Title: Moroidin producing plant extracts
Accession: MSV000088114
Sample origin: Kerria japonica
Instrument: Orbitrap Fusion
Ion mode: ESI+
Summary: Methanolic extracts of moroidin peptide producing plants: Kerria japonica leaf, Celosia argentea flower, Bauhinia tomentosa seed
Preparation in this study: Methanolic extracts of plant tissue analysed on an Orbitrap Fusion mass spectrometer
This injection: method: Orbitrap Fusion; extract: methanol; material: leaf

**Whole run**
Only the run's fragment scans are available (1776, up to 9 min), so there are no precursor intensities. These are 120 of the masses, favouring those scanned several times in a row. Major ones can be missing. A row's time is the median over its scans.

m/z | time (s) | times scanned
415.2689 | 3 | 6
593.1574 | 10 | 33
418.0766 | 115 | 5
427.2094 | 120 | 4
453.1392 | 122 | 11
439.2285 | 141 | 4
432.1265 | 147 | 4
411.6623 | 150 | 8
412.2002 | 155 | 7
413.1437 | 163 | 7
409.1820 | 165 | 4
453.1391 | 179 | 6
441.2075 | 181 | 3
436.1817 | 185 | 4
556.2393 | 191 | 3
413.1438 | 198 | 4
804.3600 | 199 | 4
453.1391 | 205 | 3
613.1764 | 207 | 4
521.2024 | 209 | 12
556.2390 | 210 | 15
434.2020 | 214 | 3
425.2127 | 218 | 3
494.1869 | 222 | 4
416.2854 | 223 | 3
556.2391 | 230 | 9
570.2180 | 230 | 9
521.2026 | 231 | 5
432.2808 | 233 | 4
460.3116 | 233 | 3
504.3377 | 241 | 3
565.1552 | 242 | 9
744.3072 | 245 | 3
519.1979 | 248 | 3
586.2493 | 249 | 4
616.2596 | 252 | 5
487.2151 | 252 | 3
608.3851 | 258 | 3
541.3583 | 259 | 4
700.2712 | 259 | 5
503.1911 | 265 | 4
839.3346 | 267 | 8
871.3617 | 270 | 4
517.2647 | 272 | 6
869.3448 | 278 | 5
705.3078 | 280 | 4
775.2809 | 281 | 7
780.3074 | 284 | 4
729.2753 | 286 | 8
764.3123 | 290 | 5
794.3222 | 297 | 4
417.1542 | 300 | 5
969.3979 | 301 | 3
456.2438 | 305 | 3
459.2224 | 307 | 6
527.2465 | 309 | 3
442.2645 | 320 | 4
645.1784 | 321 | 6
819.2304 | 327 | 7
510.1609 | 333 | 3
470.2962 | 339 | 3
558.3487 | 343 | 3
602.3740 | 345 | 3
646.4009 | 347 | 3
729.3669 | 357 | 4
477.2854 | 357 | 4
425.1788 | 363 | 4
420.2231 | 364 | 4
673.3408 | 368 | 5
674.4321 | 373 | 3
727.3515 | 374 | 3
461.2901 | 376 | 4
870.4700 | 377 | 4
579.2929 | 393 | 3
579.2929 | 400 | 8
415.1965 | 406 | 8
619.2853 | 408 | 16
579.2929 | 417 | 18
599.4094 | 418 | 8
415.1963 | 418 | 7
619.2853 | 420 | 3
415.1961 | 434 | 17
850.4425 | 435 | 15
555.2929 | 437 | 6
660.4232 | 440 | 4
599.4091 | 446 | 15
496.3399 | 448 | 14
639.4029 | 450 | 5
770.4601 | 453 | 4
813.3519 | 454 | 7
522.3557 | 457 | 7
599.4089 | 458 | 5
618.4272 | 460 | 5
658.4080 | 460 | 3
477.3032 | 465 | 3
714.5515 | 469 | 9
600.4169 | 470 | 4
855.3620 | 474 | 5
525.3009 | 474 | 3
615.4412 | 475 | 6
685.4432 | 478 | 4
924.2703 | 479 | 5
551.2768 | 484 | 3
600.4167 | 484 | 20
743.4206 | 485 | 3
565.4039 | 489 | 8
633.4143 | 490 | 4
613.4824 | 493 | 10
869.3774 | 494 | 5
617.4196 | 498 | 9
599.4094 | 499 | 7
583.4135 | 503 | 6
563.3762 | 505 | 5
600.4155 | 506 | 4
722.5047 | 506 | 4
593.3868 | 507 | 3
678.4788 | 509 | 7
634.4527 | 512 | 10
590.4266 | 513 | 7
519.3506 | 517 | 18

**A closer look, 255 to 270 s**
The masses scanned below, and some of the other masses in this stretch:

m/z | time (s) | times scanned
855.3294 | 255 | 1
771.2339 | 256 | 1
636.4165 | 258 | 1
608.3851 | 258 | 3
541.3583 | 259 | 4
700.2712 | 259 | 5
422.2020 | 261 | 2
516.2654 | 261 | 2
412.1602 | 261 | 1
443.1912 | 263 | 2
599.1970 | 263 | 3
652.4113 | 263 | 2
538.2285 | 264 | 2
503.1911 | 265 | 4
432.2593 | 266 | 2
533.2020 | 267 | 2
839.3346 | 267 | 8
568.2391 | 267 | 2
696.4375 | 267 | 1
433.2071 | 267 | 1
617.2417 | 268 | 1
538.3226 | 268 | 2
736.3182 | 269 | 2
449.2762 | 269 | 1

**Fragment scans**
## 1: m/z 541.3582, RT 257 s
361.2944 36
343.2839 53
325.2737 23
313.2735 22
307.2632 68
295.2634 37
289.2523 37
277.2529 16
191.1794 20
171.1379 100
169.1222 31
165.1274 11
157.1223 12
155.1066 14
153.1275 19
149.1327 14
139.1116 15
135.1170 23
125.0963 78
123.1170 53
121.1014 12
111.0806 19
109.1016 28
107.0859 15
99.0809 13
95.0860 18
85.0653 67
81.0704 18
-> C26H53O11+; most likely C26H52O11 as [M+H]+. No structure assigned.
Annotated peaks: 81.0704 C6H9+ | 85.0653 C5H9O+ | 95.0860 C7H11+ | 99.0809 C6H11O+ | 107.0859 C8H11+ | 109.1016 C8H13+ | 111.0806 C7H11O+ | 121.1014 C9H13+ | 123.1170 C9H15+ | 125.0963 C8H13O+ | 135.1170 C10H15+ | 139.1116 C9H15O+ | 149.1327 C11H17+ | 153.1275 C10H17O+ | 155.1066 C9H15O2+ | 157.1223 C9H17O2+ | 165.1274 C11H17O+ | 169.1222 C10H17O2+ | 171.1379 C10H19O2+ | 191.1794 C14H23+ | 277.2529 C19H33O+ | 289.2523 C20H33O+ | 295.2634 C19H35O2+ | 313.2735 C19H37O3+ | 343.2839 C20H39O4+ | 361.2944 C20H41O5+

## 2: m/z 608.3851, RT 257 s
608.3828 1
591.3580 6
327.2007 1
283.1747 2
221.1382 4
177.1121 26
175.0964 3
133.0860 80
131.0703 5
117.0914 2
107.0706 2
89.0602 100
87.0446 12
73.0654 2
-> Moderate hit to HO-PEG13-OH, OCCOCCOCCOCCOCCOCCOCCOCCOCCOCCOCCOCCOCCO; C26H54O14 as [M+NH4]+. The formula is firmer than the structure.
Annotated peaks: 73.0654 C4H9O+ | 87.0446 C4H7O2+ | 89.0602 C4H9O2+ | 117.0914 C6H13O2+ | 133.0860 C6H13O3+ | 177.1121 C8H17O4+ | 221.1382 C10H21O5+ | 608.3828 C26H58NO14+ precursor

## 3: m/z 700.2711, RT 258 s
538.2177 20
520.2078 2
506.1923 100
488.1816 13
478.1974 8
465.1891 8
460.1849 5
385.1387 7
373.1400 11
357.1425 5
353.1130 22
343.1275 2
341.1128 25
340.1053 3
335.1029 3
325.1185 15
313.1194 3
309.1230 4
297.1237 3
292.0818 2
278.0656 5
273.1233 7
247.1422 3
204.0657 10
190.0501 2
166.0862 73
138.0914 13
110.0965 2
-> Best ion formula, uncertain: C34H42N3O13+.
Annotated peaks: 138.0914 C8H12NO+ | 166.0862 C9H12NO2+ | 204.0657 C11H10NO3+ | 273.1233 C15H17N2O3+ | 278.0656 C13H12NO6+ | 325.1185 C18H17N2O4+ | 341.1128 C18H17N2O5+ | 353.1130 C19H17N2O5+ | 373.1400 C19H21N2O6+ | 385.1387 C20H21N2O6+ | 478.1974 C26H28N3O6+ | 488.1816 C27H26N3O6+ | 506.1923 C27H28N3O7+ | 538.2177 C28H32N3O8+

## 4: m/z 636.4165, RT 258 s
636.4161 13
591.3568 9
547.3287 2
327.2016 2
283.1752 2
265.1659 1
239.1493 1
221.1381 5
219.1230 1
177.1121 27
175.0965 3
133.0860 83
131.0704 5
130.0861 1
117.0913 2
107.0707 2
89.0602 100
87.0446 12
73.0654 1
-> C28H62NO14+; most likely C28H58O14 as [M+NH4]+. No structure assigned. Class: Organooxygen compounds.
Possible structures for C28H58O14 [M+NH4]+ (probability): CCOCCOCCOCCOCCOCCOCCOCCOCCOCCOCCOCCOCCOCCO: 19% | OCCOCCOCCOCCOCCOCCOCCCCOCCOCCOCCOCCOCCOCCO (in silico): 13% | none of these: 68%
Annotated peaks: 87.0446 C4H7O2+ | 89.0602 C4H9O2+ | 131.0704 C6H11O3+ | 133.0860 C6H13O3+ | 177.1121 C8H17O4+ | 221.1381 C10H21O5+ | 636.4161 C28H62NO14+ precursor

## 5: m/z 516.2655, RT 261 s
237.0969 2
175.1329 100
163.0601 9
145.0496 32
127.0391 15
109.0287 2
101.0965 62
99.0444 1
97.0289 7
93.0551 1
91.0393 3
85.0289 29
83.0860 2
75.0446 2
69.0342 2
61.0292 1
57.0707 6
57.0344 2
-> C21H42NO13+; most likely C21H38O13 as [M+NH4]+. No structure assigned. Class: Fatty Acyls.
Annotated peaks: 57.0707 C4H9+ | 85.0289 C4H5O2+ | 97.0289 C5H5O2+ | 101.0965 C6H13O+ | 127.0391 C6H7O3+ | 145.0496 C6H9O4+ | 163.0601 C6H11O5+ | 175.1329 C9H19O3+

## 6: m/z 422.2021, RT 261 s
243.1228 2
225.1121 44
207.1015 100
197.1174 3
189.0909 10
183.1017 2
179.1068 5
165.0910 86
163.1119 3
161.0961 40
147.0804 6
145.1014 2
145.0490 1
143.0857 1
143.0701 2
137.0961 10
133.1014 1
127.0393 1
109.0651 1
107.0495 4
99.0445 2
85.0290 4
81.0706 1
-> C18H32NO10+; most likely C18H28O10 as [M+NH4]+. No structure assigned.
Possible structures for C18H28O10 [M+NH4]+ (probability): CC(=CC=CCC(C)C(O)CC(=O)O)C(=O)OC1OC(CO)C(O)C(O)C1O: 6% | CC(=CC=CCC(C)C(CC(=O)O)OC1OC(CO)C(O)C(O)C1O)C(=O)O: 4% | none of these: 90%
Annotated peaks: 107.0495 C7H7O+ | 137.0961 C9H13O+ | 147.0804 C10H11O+ | 161.0961 C11H13O+ | 165.0910 C10H13O2+ | 179.1068 C11H15O2+ | 189.0909 C12H13O2+ | 207.1015 C12H15O3+ | 225.1121 C12H17O4+

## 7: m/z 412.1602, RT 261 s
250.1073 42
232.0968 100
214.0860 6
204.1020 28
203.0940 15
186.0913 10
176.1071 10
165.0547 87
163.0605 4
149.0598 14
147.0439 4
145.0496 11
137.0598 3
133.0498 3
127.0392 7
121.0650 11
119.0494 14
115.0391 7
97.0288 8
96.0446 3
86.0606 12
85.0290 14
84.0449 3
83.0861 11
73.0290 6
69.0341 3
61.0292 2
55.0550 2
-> C19H26NO9+; most likely C19H25NO9 as [M+H]+. No structure assigned.
Annotated peaks: 73.0290 C3H5O2+ | 83.0861 C6H11+ | 85.0290 C4H5O2+ | 86.0606 C4H8NO+ | 97.0288 C5H5O2+ | 115.0391 C5H7O3+ | 119.0494 C8H7O+ | 121.0650 C8H9O+ | 127.0392 C6H7O3+ | 145.0496 C6H9O4+ | 147.0439 C9H7O2+ | 149.0598 C9H9O2+ | 165.0547 C9H9O3+ | 176.1071 C11H14NO+ | 186.0913 C12H12NO+ | 203.0940 C12H13NO2+• | 204.1020 C12H14NO2+ | 214.0860 C13H12NO2+ | 232.0968 C13H14NO3+ | 250.1073 C13H16NO4+

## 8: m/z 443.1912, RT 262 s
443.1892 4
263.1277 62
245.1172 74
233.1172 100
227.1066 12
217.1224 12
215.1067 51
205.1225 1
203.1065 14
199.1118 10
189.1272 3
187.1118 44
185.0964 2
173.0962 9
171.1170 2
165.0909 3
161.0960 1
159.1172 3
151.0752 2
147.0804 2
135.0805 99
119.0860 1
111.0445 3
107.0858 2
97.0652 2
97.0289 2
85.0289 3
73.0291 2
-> C21H31O10+; most likely C21H30O10 as [M+H]+. No structure assigned. Class: Prenol lipids.
Possible structures for C21H30O10 [M+H]+ (probability): CC(C=CC1(O)C(C)=CC(=O)CC1(C)COC1OC(CO)C(O)C(O)C1O)=CC(=O)O: 8% | CC(C=CC1(O)C(COC2OC(CO)C(O)C(O)C2O)=CC(=O)CC1(C)C)=CC(=O)O: 5% | none of these: 87%
Annotated peaks: 135.0805 C9H11O+ | 173.0962 C12H13O+ | 187.1118 C13H15O+ | 199.1118 C14H15O+ | 203.1065 C13H15O2+ | 215.1067 C14H15O2+ | 217.1224 C14H17O2+ | 227.1066 C15H15O2+ | 233.1172 C14H17O3+ | 245.1172 C15H17O3+ | 263.1277 C15H19O4+ | 443.1892 C21H31O10+ precursor

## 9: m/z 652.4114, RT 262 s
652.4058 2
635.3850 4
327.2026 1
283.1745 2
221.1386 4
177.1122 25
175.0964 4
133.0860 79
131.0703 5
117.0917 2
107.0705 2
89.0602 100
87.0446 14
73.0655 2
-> Level 3: C28H58O15 | [M+NH4]+ | HO-PEG14-OH or isomer | OCCOCCOCCOCCOCCOCCOCCOCCOCCOCCOCCOCCOCCOCCO.
Annotated peaks: 73.0655 C4H9O+ | 87.0446 C4H7O2+ | 89.0602 C4H9O2+ | 117.0917 C6H13O2+ | 131.0703 C6H11O3+ | 133.0860 C6H13O3+ | 175.0964 C8H15O4+ | 177.1122 C8H17O4+ | 221.1386 C10H21O5+ | 635.3850 C28H59O15+ | 652.4058 C28H62NO15+ precursor

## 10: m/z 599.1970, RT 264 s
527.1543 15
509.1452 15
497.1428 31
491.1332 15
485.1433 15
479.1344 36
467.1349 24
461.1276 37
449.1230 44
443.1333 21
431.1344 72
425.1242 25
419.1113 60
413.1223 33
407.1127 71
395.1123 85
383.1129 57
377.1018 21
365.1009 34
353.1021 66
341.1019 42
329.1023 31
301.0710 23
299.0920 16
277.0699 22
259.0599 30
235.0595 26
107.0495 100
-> Tentatively Phloretin + C-Hex, C-Hex, O=C(CCc1ccc(O)cc1)c1c(O)c(C2OC(CO)C(O)C(O)C2O)c(O)c(C2OC(CO)C(O)C(O)C2O)c1O (C27H34O15, [M+H]+).

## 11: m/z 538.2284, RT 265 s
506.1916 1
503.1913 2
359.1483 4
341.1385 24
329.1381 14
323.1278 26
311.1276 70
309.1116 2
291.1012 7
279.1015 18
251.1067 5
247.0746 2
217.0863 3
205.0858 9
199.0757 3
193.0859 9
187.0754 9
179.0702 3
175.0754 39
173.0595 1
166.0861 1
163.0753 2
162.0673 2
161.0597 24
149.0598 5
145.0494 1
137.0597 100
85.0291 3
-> [M+NH4]+ of C26H32O11; a weak lead is COc1cc(C2Oc3c(OC)cc(C=CCO)cc3C2COC2OC(CO)C(O)C(O)C2O)ccc1O or something close to it. Class: 2-arylbenzofuran flavonoids.
Annotated peaks: 137.0597 C8H9O2+ | 149.0598 C9H9O2+ | 161.0597 C10H9O2+ | 175.0754 C11H11O2+ | 187.0754 C12H11O2+ | 193.0859 C11H13O3+ | 205.0858 C12H13O3+ | 251.1067 C17H15O2+ | 279.1015 C18H15O3+ | 291.1012 C19H15O3+ | 311.1276 C19H19O4+ | 329.1381 C19H21O5+ | 341.1385 C20H21O5+

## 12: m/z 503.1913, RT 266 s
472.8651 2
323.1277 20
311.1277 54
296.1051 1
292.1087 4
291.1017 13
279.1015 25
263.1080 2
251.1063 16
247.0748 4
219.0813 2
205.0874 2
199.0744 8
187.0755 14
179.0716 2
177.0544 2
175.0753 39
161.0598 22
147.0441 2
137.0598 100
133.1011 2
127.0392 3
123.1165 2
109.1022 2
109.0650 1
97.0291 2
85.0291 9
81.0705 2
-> Elutes with scan 11, and the two masses fit one molecule, C26H32O11, as [M+NH4]+ there and [M+H-H2O]+ here. The ion is then C26H31O10+.
Annotated peaks: 85.0291 C4H5O2+ | 137.0598 C8H9O2+ | 161.0598 C10H9O2+ | 175.0753 C11H11O2+ | 187.0755 C12H11O2+ | 247.0748 C17H11O2+ | 251.1063 C17H15O2+ | 279.1015 C18H15O3+ | 291.1017 C19H15O3+ | 311.1277 C19H19O4+ | 323.1277 C20H19O4+

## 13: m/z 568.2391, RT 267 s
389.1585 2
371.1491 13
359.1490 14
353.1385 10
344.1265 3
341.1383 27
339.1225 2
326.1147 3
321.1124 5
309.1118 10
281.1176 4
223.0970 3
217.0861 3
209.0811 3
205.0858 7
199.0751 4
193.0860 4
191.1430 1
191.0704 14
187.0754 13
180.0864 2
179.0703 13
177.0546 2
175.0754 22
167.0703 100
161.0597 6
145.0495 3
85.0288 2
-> [M+NH4]+ of C27H34O12; a weak lead is Scorzonoside, COc1cc(C2Oc3c(OC)cc(C=CCO)cc3C2CO)cc(OC)c1OC1OC(CO)C(O)C(O)C1O or something close to it. Class: 2-arylbenzofuran flavonoids.
Possible structures for C27H34O12 [M+NH4]+ (probability): Scorzonoside, COc1cc(C2Oc3c(OC)cc(C=CCO)cc3C2CO)cc(OC)c1OC1OC(CO)C(O)C(O)C1O: 13% | COc1cc(C2Oc3c(OC)cc(C=CCO)cc3C2COC2OC(CO)C(O)C(O)C2O)cc(OC)c1O: 4% | none of these: 83%
Annotated peaks: 161.0597 C10H9O2+ | 167.0703 C9H11O3+ | 175.0754 C11H11O2+ | 179.0703 C10H11O3+ | 187.0754 C12H11O2+ | 191.0704 C11H11O3+ | 199.0751 C13H11O2+ | 205.0858 C12H13O3+ | 281.1176 C18H17O3+ | 309.1118 C19H17O4+ | 341.1383 C20H21O5+ | 359.1490 C20H23O6+ | 371.1491 C21H23O6+

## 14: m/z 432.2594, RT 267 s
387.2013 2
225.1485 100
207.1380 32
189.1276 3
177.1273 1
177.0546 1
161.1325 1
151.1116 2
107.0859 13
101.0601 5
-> Best ion formula, uncertain: C21H38NO8+.
Annotated peaks: 101.0601 C5H9O2+ | 107.0859 C8H11+ | 207.1380 C13H19O2+ | 225.1485 C13H21O3+

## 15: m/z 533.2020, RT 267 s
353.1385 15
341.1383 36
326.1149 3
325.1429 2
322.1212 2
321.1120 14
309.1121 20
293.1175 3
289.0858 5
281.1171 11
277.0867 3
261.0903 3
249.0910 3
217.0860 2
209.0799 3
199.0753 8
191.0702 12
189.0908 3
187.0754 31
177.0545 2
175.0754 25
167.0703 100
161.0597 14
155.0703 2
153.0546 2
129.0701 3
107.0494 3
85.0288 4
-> Elutes with scan 13, and together they fit one molecule, C27H34O12, as [M+NH4]+ there and [M+H-H2O]+ here. Without that clue: [M+H-H2O]+ of C27H34O12; a weak lead is COc1cc(C2Oc3c(OC)cc(C=CCO)cc3C2COC2OC(CO)C(O)C(O)C2O)cc(OC)c1O or something close to it. Class: 2-arylbenzofuran flavonoids.
Annotated peaks: 85.0288 C4H5O2+ | 161.0597 C10H9O2+ | 167.0703 C9H11O3+ | 175.0754 C11H11O2+ | 187.0754 C12H11O2+ | 191.0702 C11H11O3+ | 199.0753 C13H11O2+ | 281.1171 C18H17O3+ | 289.0858 C19H13O3+ | 309.1121 C19H17O4+ | 321.1120 C20H17O4+ | 341.1383 C20H21O5+ | 353.1385 C21H21O5+

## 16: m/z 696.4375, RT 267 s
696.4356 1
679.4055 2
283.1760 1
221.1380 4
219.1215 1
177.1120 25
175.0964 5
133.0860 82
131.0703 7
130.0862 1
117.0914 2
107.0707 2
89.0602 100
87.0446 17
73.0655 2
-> [M+NH4]+ of C30H62O16, probably HO-PEG15-OH, OCCOCCOCCOCCOCCOCCOCCOCCOCCOCCOCCOCCOCCOCCOCCO. Class: Organooxygen compounds.
Possible structures for C30H62O16 [M+NH4]+ (probability): HO-PEG15-OH, OCCOCCOCCOCCOCCOCCOCCOCCOCCOCCOCCOCCOCCOCCOCCO: 89% | none of these: 11%
Annotated peaks: 87.0446 C4H7O2+ | 89.0602 C4H9O2+ (*CCOCCO) | 131.0703 C6H11O3+ | 133.0860 C6H13O3+ (*CCOCCOCCO) | 175.0964 C8H15O4+ | 177.1120 C8H17O4+ (*CCOCCOCCOCCO) | 696.4356 C30H66NO16+ precursor

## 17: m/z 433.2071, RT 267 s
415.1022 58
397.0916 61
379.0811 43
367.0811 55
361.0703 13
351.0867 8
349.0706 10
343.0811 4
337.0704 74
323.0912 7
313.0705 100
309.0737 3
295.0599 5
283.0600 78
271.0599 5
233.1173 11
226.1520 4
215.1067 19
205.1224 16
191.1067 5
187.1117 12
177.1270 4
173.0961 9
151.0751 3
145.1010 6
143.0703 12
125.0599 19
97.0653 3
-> Fragments with one fitting formula: 145.1010 C11H13+, 143.0703 C7H11O3+, 125.0599 C7H9O2+.

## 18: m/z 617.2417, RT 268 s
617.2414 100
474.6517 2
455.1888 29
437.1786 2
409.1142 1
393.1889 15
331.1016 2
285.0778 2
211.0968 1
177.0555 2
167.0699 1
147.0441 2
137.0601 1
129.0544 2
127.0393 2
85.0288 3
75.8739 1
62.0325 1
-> Precursor loses C6H10O5 to 455.1888. Fragments with one fitting formula: 129.0544 C6H9O3+, 127.0393 C6H7O3+, 85.0288 C4H5O2+.

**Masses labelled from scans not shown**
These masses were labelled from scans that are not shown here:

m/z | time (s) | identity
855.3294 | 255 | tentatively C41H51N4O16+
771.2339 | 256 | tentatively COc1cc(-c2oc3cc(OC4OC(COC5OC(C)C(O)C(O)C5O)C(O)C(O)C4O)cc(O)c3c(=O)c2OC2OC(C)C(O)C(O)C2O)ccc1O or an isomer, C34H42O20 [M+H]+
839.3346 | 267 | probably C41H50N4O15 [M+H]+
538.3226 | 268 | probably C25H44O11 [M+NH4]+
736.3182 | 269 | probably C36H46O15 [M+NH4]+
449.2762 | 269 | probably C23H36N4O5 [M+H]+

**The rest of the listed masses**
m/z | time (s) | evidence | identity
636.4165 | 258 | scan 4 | probably C28H58O14 [M+NH4]+, in a PEG-type series, so probably a contaminant
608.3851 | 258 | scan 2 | tentatively HO-PEG13-OH or an isomer, C26H54O14 [M+NH4]+, usually a lab contaminant
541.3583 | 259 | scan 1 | probably C26H52O11 [M+H]+
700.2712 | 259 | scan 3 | tentatively C34H42N3O13+
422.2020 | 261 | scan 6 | probably C18H28O10 [M+NH4]+
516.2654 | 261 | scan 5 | probably C21H38O13 [M+NH4]+
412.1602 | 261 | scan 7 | probably C19H25NO9 [M+H]+
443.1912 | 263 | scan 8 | probably C21H30O10 [M+H]+
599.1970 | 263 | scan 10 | tentatively Phloretin + C-Hex, C-Hex, C27H34O15 [M+H]+
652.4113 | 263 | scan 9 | tentatively HO-PEG14-OH or an isomer, C28H58O15 [M+NH4]+, usually a lab contaminant
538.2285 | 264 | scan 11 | tentatively COc1cc(C2Oc3c(OC)cc(C=CCO)cc3C2COC2OC(CO)C(O)C(O)C2O)ccc1O or an isomer, C26H32O11 [M+NH4]+
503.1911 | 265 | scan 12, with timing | probably [M+H-H2O]+ of the molecule that gives 538.2285 (C26H32O11)
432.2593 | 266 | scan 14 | tentatively C21H38NO8+
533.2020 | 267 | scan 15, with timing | tentatively COc1cc(C2Oc3c(OC)cc(C=CCO)cc3C2COC2OC(CO)C(O)C(O)C2O)cc(OC)c1O or an isomer, C27H34O12 [M+H-H2O]+, though it may just be [M+H-H2O]+ of the molecule that gives 568.2391 (tentatively Scorzonoside or an isomer)
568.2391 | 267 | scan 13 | tentatively Scorzonoside or an isomer, C27H34O12 [M+NH4]+
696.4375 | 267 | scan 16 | likely HO-PEG15-OH, C30H62O16 [M+NH4]+, usually a lab contaminant
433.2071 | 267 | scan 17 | no label
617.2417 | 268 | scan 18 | no label

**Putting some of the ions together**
- At 264 s, 2 masses probably come from one molecule, tentatively COc1cc(C2Oc3c(OC)cc(C=CCO)cc3C2COC2OC(CO)C(O)C(O)C2O)ccc1O or an isomer (C26H32O11): 538.2285 [M+NH4]+ and 503.1911 [M+H-H2O]+.